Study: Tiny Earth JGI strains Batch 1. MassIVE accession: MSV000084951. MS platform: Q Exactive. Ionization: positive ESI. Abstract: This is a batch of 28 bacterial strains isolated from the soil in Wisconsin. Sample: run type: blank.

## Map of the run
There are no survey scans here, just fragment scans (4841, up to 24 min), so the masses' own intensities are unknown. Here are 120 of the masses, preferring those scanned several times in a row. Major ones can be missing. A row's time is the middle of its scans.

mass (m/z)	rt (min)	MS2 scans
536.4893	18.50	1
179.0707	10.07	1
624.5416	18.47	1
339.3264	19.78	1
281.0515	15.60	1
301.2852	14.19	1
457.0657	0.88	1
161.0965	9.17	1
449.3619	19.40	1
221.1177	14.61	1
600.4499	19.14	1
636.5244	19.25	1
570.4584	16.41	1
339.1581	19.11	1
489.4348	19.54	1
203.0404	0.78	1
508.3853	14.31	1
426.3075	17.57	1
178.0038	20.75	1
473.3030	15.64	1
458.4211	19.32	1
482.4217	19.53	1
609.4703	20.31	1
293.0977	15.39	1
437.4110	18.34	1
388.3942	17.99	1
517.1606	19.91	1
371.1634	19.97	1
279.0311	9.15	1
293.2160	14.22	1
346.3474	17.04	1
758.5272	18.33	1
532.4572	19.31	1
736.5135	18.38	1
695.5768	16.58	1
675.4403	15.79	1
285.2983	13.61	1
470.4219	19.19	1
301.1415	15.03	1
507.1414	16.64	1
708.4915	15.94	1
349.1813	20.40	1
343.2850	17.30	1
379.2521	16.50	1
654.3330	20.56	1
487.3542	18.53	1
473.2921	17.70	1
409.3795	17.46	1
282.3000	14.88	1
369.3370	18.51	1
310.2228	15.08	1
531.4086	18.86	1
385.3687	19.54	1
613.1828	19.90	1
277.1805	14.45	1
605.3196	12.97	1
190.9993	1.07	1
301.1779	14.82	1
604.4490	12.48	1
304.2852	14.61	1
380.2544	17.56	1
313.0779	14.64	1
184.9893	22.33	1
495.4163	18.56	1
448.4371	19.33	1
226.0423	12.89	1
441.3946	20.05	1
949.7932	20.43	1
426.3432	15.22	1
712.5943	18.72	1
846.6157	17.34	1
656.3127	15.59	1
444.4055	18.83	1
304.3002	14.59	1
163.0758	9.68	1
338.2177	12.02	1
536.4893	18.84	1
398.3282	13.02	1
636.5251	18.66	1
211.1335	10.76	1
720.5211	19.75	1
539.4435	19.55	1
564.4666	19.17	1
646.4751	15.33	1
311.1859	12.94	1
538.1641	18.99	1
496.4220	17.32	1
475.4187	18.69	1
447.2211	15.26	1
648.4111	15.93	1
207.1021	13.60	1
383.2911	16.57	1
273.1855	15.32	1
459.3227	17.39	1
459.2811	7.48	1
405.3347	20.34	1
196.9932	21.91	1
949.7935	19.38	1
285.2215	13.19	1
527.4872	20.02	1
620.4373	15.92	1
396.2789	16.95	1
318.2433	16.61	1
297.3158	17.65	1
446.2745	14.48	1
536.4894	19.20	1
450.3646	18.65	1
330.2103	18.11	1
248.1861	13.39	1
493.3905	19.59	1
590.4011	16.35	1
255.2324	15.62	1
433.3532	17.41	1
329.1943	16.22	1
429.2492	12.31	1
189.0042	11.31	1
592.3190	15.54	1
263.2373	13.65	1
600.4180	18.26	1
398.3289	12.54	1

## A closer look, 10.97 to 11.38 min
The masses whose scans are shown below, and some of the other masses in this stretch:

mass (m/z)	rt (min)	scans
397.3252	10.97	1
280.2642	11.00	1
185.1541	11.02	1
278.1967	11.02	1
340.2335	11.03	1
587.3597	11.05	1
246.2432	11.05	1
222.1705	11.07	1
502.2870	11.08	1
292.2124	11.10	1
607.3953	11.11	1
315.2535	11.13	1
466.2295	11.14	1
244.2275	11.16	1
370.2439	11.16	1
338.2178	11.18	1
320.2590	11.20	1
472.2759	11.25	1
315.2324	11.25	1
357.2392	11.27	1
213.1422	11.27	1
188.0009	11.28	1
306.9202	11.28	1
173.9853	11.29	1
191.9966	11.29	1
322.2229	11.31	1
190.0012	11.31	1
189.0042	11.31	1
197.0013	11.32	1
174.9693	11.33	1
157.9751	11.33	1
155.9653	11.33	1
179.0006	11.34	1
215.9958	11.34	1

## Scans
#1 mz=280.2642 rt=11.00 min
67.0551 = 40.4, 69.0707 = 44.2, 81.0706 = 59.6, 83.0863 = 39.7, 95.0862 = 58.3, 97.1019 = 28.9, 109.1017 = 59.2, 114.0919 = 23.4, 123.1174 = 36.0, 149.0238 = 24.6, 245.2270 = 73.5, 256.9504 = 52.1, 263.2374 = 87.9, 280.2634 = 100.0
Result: Ion formula C18H34NO+; adduct and structure open.
Annotated peaks: m/z 67.0551 C5H7+; m/z 69.0707 C5H9+; m/z 81.0706 C6H9+; m/z 83.0863 C6H11+; m/z 95.0862 C7H11+; m/z 97.1019 C7H13+; m/z 109.1017 C8H13+; m/z 114.0919 C6H12NO+; m/z 123.1174 C9H15+; m/z 245.2270 C18H29+ loss of H2O + NH3; m/z 263.2374 C18H31O+ loss of NH3; m/z 280.2634 C18H34NO+ (precursor)

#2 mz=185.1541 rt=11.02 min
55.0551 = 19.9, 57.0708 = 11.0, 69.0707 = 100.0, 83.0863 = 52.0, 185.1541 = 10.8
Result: C11H21O2+; most likely C11H20O2 as [M+H]+. No structure assigned.
Ranked candidates for C11H20O2 [M+H]+: 6E-Nonenyl acetate, CCC=CCCCCCOC(C)=O 0.05; 3,7-dimethyloct-6-en-1-yl formate, CC(C)=CCCC(C)CCOC=O 0.05; other 0.90
Annotated peaks: m/z 55.0551 C4H7+; m/z 57.0708 C4H9+; m/z 69.0707 C5H9+; m/z 83.0863 C6H11+; m/z 185.1541 C11H21O2+ (precursor)

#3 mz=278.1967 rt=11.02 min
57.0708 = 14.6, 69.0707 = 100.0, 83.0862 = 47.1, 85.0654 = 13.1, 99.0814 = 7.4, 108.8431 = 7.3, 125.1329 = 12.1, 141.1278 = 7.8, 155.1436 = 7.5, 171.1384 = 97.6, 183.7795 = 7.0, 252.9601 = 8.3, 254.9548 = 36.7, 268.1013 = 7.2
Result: C13H28NO5+; most likely C13H24O5 as [M+NH4]+. No structure assigned.
Annotated peaks: m/z 57.0708 C4H9+; m/z 69.0707 C5H9+; m/z 83.0862 C6H11+; m/z 85.0654 C5H9O+; m/z 99.0814 C6H11O+; m/z 125.1329 C9H17+; m/z 141.1278 C9H17O+; m/z 155.1436 C10H19O+; m/z 171.1384 C10H19O2+

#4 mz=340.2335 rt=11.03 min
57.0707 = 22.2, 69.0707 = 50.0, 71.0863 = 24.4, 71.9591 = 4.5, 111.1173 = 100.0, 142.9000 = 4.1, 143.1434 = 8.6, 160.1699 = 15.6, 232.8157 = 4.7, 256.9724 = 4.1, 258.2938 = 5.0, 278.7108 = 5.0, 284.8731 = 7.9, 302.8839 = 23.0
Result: Best ion formula, uncertain: C15H34NO7+.
Annotated peaks: m/z 57.0707 C4H9+; m/z 69.0707 C5H9+; m/z 71.0863 C5H11+; m/z 111.1173 C8H15+; m/z 143.1434 C9H19O+; m/z 160.1699 C9H22NO+

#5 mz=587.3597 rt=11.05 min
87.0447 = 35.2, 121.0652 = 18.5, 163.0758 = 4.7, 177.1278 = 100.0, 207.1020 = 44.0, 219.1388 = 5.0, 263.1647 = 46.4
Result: [M+H]+ of C34H50O8; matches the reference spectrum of Cc1cc(CCC(=O)OCCOCCOCCOC(=O)CCc2cc(C)c(O)c(C(C)(C)C)c2)cc(C(C)(C)C)c1O. A positional isomer or stereoisomer could give the same spectrum.
Annotated peaks: m/z 87.0447 C4H7O2+; m/z 121.0652 C8H9O+; m/z 163.0758 C10H11O2+; m/z 177.1278 C12H17O+; m/z 207.1020 C12H15O3+; m/z 219.1388 C14H19O2+; m/z 263.1647 C16H23O3+

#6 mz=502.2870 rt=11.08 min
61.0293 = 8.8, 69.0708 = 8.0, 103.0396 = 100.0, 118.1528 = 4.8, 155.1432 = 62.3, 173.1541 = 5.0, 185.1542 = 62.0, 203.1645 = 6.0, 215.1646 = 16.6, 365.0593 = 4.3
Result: C21H44NO12+; most likely C21H40O12 as [M+NH4]+. No structure assigned.
Annotated peaks: m/z 61.0293 C2H5O2+; m/z 69.0708 C5H9+; m/z 103.0396 C4H7O3+; m/z 155.1432 C10H19O+; m/z 173.1541 C10H21O2+; m/z 185.1542 C11H21O2+; m/z 203.1645 C11H23O3+; m/z 215.1646 C12H23O3+

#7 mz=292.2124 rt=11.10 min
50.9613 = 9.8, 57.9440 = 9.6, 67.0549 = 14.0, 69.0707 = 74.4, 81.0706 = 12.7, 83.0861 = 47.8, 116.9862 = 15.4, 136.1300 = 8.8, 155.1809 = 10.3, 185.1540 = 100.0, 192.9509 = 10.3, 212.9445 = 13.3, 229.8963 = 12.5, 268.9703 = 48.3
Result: Best ion formula, uncertain: C14H30NO5+.
Annotated peaks: m/z 67.0549 C5H7+; m/z 69.0707 C5H9+; m/z 81.0706 C6H9+; m/z 83.0861 C6H11+; m/z 155.1809 C11H23+; m/z 185.1540 C11H21O2+

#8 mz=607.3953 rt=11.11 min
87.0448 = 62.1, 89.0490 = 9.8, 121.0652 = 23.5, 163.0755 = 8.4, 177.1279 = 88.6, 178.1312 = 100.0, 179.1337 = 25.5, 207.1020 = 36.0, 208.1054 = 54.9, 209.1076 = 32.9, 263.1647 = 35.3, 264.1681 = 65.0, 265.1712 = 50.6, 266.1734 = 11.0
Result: Low-mass fragments fit 121.0652 C8H9O+, 87.0448 C4H7O2+.

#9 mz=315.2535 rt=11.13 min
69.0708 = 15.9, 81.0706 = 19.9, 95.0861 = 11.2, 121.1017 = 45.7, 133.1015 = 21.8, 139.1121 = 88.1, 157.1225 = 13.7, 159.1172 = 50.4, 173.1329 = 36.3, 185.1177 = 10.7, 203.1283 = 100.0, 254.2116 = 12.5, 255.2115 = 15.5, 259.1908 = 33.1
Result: C18H34O4, [M+H]+: Dibutyl sebacate or an isomer (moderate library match). CCCCOC(=O)CCCCCCCCC(=O)OCCCC. Class: Lipids and lipid-like molecules > Fatty Acyls.
Annotated peaks: m/z 69.0708 C5H9+; m/z 81.0706 C6H9+; m/z 95.0861 C7H11+; m/z 121.1017 C9H13+; m/z 139.1121 C9H15O+; m/z 157.1225 C9H17O2+; m/z 185.1177 C10H17O3+; m/z 203.1283 C10H19O4+; m/z 259.1908 C14H27O4+ loss of C4H8

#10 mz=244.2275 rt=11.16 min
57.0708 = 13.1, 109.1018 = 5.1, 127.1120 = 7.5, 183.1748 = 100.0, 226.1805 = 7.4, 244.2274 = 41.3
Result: Ion formula C14H30NO2+; adduct and structure open.
Annotated peaks: m/z 57.0708 C4H9+; m/z 109.1018 C8H13+; m/z 127.1120 C8H15O+; m/z 183.1748 C12H23O+ loss of C2H7NO; m/z 244.2274 C14H30NO2+ (precursor)

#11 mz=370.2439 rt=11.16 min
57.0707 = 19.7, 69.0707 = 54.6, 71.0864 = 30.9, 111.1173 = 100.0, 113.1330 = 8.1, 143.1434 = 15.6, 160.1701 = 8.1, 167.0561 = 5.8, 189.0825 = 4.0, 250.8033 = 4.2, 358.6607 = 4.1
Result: Best ion formula, uncertain: C16H36NO8+.
Annotated peaks: m/z 57.0707 C4H9+; m/z 69.0707 C5H9+; m/z 71.0864 C5H11+; m/z 111.1173 C8H15+; m/z 113.1330 C8H17+; m/z 143.1434 C9H19O+; m/z 160.1701 C9H22NO+; m/z 167.0561 C5H11O6+

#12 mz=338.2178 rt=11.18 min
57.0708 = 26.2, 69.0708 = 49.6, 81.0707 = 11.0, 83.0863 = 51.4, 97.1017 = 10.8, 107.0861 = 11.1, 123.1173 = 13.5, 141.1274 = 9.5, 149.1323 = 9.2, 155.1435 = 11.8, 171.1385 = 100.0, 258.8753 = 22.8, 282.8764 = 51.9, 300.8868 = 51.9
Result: Low-mass fragments fit 171.1385 C10H19O2+, 155.1435 C10H19O+, 123.1173 C9H15+, 107.0861 C8H11+, 97.1017 C7H13+, 83.0863 C6H11+, 81.0707 C6H9+, 69.0708 C5H9+.

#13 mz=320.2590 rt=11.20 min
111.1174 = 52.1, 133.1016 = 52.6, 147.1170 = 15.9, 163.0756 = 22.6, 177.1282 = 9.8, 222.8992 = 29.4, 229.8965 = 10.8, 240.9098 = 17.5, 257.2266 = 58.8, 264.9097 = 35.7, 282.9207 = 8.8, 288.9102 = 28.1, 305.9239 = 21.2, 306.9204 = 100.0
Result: Low-mass fragments fit 147.1170 C11H15+, 133.1016 C10H13+, 111.1174 C8H15+.

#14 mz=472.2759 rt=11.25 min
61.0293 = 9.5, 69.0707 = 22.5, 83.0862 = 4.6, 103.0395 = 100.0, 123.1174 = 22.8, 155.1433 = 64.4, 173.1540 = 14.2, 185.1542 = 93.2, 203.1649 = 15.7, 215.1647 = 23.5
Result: C20H42NO11+; most likely C20H38O11 as [M+NH4]+. No structure assigned.
Annotated peaks: m/z 61.0293 C2H5O2+; m/z 69.0707 C5H9+; m/z 83.0862 C6H11+; m/z 103.0395 C4H7O3+; m/z 123.1174 C9H15+; m/z 155.1433 C10H19O+; m/z 173.1540 C10H21O2+; m/z 185.1542 C11H21O2+; m/z 203.1649 C11H23O3+; m/z 215.1647 C12H23O3+

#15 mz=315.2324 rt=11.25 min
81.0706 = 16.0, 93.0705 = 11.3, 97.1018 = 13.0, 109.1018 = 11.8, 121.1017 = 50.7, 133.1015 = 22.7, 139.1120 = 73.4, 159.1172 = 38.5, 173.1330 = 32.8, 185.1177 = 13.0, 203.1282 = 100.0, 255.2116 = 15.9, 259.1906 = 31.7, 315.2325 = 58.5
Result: Ion formula C21H31O2+; adduct and structure open.
Annotated peaks: m/z 81.0706 C6H9+; m/z 93.0705 C7H9+; m/z 97.1018 C7H13+; m/z 109.1018 C8H13+; m/z 121.1017 C9H13+; m/z 133.1015 C10H13+; m/z 139.1120 C9H15O+; m/z 159.1172 C12H15+; m/z 173.1330 C13H17+; m/z 255.2116 C19H27+ loss of C2H4O2; m/z 315.2325 C21H31O2+ (precursor)

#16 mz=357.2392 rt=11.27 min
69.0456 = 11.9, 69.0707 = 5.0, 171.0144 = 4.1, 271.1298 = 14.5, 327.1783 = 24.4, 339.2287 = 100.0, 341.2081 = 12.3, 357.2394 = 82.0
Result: Ranked ion formulas (unconfirmed): C18H33N2O5+, score 0.92. Top candidate: [M+H]+ of C18H32N2O5. Assuming C18H33N2O5+: fragments: 341.2081 C17H29N2O5+, 339.2287 C18H31N2O4+, 271.1298 C12H19N2O5+, 69.0707 C5H9+, 69.0456 C3H5N2+. Mass differences fit H2O to 339.2287.

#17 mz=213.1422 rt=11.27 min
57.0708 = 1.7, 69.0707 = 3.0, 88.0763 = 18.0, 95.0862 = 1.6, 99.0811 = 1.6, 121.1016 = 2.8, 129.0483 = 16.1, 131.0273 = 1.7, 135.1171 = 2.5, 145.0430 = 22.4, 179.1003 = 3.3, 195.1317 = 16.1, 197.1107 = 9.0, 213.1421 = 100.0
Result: Mass differences fit H2O to 195.1317. Low-mass fragments fit 135.1171 C10H15+, 121.1016 C9H13+, 95.0862 C7H11+, 69.0707 C5H9+, 57.0708 C4H9+.

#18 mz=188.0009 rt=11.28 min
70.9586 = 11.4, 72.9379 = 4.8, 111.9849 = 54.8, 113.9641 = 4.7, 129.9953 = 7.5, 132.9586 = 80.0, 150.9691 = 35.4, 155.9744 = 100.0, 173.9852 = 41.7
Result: Reads as inorganic or metal-containing ion.

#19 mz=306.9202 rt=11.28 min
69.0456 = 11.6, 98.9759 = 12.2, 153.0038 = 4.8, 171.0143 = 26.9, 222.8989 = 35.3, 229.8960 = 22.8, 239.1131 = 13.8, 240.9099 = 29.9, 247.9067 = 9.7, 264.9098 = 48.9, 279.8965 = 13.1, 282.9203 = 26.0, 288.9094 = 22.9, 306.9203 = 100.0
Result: Reads as inorganic or metal-containing ion.

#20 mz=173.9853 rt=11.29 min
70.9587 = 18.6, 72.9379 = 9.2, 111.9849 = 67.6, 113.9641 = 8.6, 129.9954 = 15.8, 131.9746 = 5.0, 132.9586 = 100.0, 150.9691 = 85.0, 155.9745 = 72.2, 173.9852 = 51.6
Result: Reads as inorganic or metal-containing ion.

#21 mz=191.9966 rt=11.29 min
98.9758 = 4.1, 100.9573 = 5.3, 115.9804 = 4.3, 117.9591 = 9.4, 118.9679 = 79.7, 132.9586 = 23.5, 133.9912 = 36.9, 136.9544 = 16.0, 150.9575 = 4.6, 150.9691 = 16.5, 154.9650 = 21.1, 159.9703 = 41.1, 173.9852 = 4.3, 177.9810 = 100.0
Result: Reads as inorganic or metal-containing ion.

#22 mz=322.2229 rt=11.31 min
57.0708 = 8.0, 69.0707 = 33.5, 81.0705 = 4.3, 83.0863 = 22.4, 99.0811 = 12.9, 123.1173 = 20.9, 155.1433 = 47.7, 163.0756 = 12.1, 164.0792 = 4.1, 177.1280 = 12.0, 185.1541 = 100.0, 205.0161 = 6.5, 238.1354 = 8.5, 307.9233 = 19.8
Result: C15H32NO6+; most likely C15H28O6 as [M+NH4]+. No structure assigned.
Ranked candidates for C15H28O6 [M+NH4]+: 9-(acetyloxymethoxy)nonoxymethyl acetate, CC(=O)OCOCCCCCCCCCOCOC(C)=O 0.15; other 0.85
Annotated peaks: m/z 57.0708 C4H9+; m/z 69.0707 C5H9+; m/z 81.0705 C6H9+; m/z 83.0863 C6H11+; m/z 99.0811 C6H11O+; m/z 123.1173 C9H15+; m/z 155.1433 C10H19O+; m/z 163.0756 C10H11O2+; m/z 177.1280 C12H17O+; m/z 185.1541 C11H21O2+

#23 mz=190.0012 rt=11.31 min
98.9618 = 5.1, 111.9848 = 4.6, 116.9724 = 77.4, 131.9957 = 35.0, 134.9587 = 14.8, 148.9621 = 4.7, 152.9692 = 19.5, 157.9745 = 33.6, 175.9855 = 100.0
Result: Reads as inorganic or metal-containing ion.

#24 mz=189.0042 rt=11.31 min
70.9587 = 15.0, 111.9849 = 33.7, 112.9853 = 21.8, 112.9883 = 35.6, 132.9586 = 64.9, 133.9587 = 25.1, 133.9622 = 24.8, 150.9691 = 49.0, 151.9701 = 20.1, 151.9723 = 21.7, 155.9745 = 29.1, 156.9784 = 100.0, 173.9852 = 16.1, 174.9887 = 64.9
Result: Reads as inorganic or metal-containing ion.

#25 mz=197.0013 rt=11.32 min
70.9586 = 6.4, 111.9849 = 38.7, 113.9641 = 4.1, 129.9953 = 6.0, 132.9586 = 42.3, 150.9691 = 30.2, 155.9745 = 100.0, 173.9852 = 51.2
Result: Reads as inorganic or metal-containing ion.

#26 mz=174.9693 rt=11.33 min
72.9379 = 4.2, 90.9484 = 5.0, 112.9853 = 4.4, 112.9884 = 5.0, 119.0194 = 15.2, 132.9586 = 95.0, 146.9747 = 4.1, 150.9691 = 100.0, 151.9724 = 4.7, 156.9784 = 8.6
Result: Reads as inorganic or metal-containing ion.

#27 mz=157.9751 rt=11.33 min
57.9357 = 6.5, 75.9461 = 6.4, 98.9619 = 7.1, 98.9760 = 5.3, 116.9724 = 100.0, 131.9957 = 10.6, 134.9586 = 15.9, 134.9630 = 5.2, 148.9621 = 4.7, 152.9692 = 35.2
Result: Reads as inorganic or metal-containing ion.

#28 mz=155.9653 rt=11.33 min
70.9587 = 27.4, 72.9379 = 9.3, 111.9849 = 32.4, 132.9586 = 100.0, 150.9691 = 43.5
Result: Reads as inorganic or metal-containing ion.

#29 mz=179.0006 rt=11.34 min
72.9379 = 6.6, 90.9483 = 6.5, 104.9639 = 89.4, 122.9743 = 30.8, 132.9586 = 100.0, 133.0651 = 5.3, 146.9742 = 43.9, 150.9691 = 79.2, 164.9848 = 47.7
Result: Reads as inorganic or metal-containing ion.

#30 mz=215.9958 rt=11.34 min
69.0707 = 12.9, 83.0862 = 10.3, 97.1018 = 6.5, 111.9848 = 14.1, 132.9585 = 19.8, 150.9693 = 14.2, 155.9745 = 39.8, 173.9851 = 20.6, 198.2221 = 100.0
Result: Mass differences fit C2H2O to 173.9851, C2H4O2 to 155.9745.

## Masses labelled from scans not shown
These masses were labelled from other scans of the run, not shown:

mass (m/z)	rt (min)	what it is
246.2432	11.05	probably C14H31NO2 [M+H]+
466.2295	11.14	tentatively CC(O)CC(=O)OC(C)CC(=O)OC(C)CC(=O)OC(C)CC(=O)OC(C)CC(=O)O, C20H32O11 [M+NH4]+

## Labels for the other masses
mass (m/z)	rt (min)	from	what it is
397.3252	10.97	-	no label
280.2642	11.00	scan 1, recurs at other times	C18H34NO+ (perhaps background, or a peak's tail)
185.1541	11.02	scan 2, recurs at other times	probably C11H20O2 [M+H]+ (perhaps background, or a peak's tail)
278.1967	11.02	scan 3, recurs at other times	probably C13H24O5 [M+NH4]+ (perhaps background, or a peak's tail)
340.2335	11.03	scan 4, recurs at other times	tentatively C15H34NO7+ (perhaps background, or a peak's tail)
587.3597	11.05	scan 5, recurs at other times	putatively Cc1cc(CCC(=O)OCCOCCOCCOC(=O)CCc2cc(C)c(O)c(C(C)(C)C)c2)cc(C(C)(C)C)c1O, C34H50O8 [M+H]+, usually a lab contaminant (perhaps background, or a peak's tail)
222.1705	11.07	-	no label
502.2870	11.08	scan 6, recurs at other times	probably C21H40O12 [M+NH4]+ (perhaps background, or a peak's tail)
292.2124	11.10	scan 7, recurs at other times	tentatively C14H30NO5+ (perhaps background, or a peak's tail)
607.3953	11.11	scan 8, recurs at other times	no label (perhaps background, or a peak's tail)
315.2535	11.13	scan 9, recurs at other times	tentatively Dibutyl sebacate or an isomer, C18H34O4 [M+H]+, usually a lab contaminant (perhaps background, or a peak's tail)
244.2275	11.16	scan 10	C14H30NO2+
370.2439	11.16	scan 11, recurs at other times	tentatively C16H36NO8+ (perhaps background, or a peak's tail)
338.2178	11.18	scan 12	no label
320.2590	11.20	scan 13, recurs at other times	no label (perhaps background, or a peak's tail)
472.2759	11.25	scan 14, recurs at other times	probably C20H38O11 [M+NH4]+ (perhaps background, or a peak's tail)
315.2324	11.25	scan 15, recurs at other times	C21H31O2+ (perhaps background, or a peak's tail)
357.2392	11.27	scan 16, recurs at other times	no label (perhaps background, or a peak's tail)
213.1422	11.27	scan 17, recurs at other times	no label (perhaps background, or a peak's tail)
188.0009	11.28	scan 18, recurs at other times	probably an inorganic or metal-containing ion (perhaps background, or a peak's tail)
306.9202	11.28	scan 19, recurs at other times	probably an inorganic or metal-containing ion (perhaps background, or a peak's tail)
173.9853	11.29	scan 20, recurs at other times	probably an inorganic or metal-containing ion (perhaps background, or a peak's tail)
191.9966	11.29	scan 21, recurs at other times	probably an inorganic or metal-containing ion (perhaps background, or a peak's tail)
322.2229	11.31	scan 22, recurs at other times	probably C15H28O6 [M+NH4]+ (perhaps background, or a peak's tail)
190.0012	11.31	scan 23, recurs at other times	probably an inorganic or metal-containing ion (perhaps background, or a peak's tail)
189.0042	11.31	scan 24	probably an inorganic or metal-containing ion
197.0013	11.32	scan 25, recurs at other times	probably an inorganic or metal-containing ion (perhaps background, or a peak's tail)
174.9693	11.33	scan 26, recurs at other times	probably an inorganic or metal-containing ion (perhaps background, or a peak's tail)
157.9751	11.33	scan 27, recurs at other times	probably an inorganic or metal-containing ion (perhaps background, or a peak's tail)
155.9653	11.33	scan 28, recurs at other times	probably an inorganic or metal-containing ion (perhaps background, or a peak's tail)
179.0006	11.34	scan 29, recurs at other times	probably an inorganic or metal-containing ion (perhaps background, or a peak's tail)
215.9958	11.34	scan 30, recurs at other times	no label (perhaps background, or a peak's tail)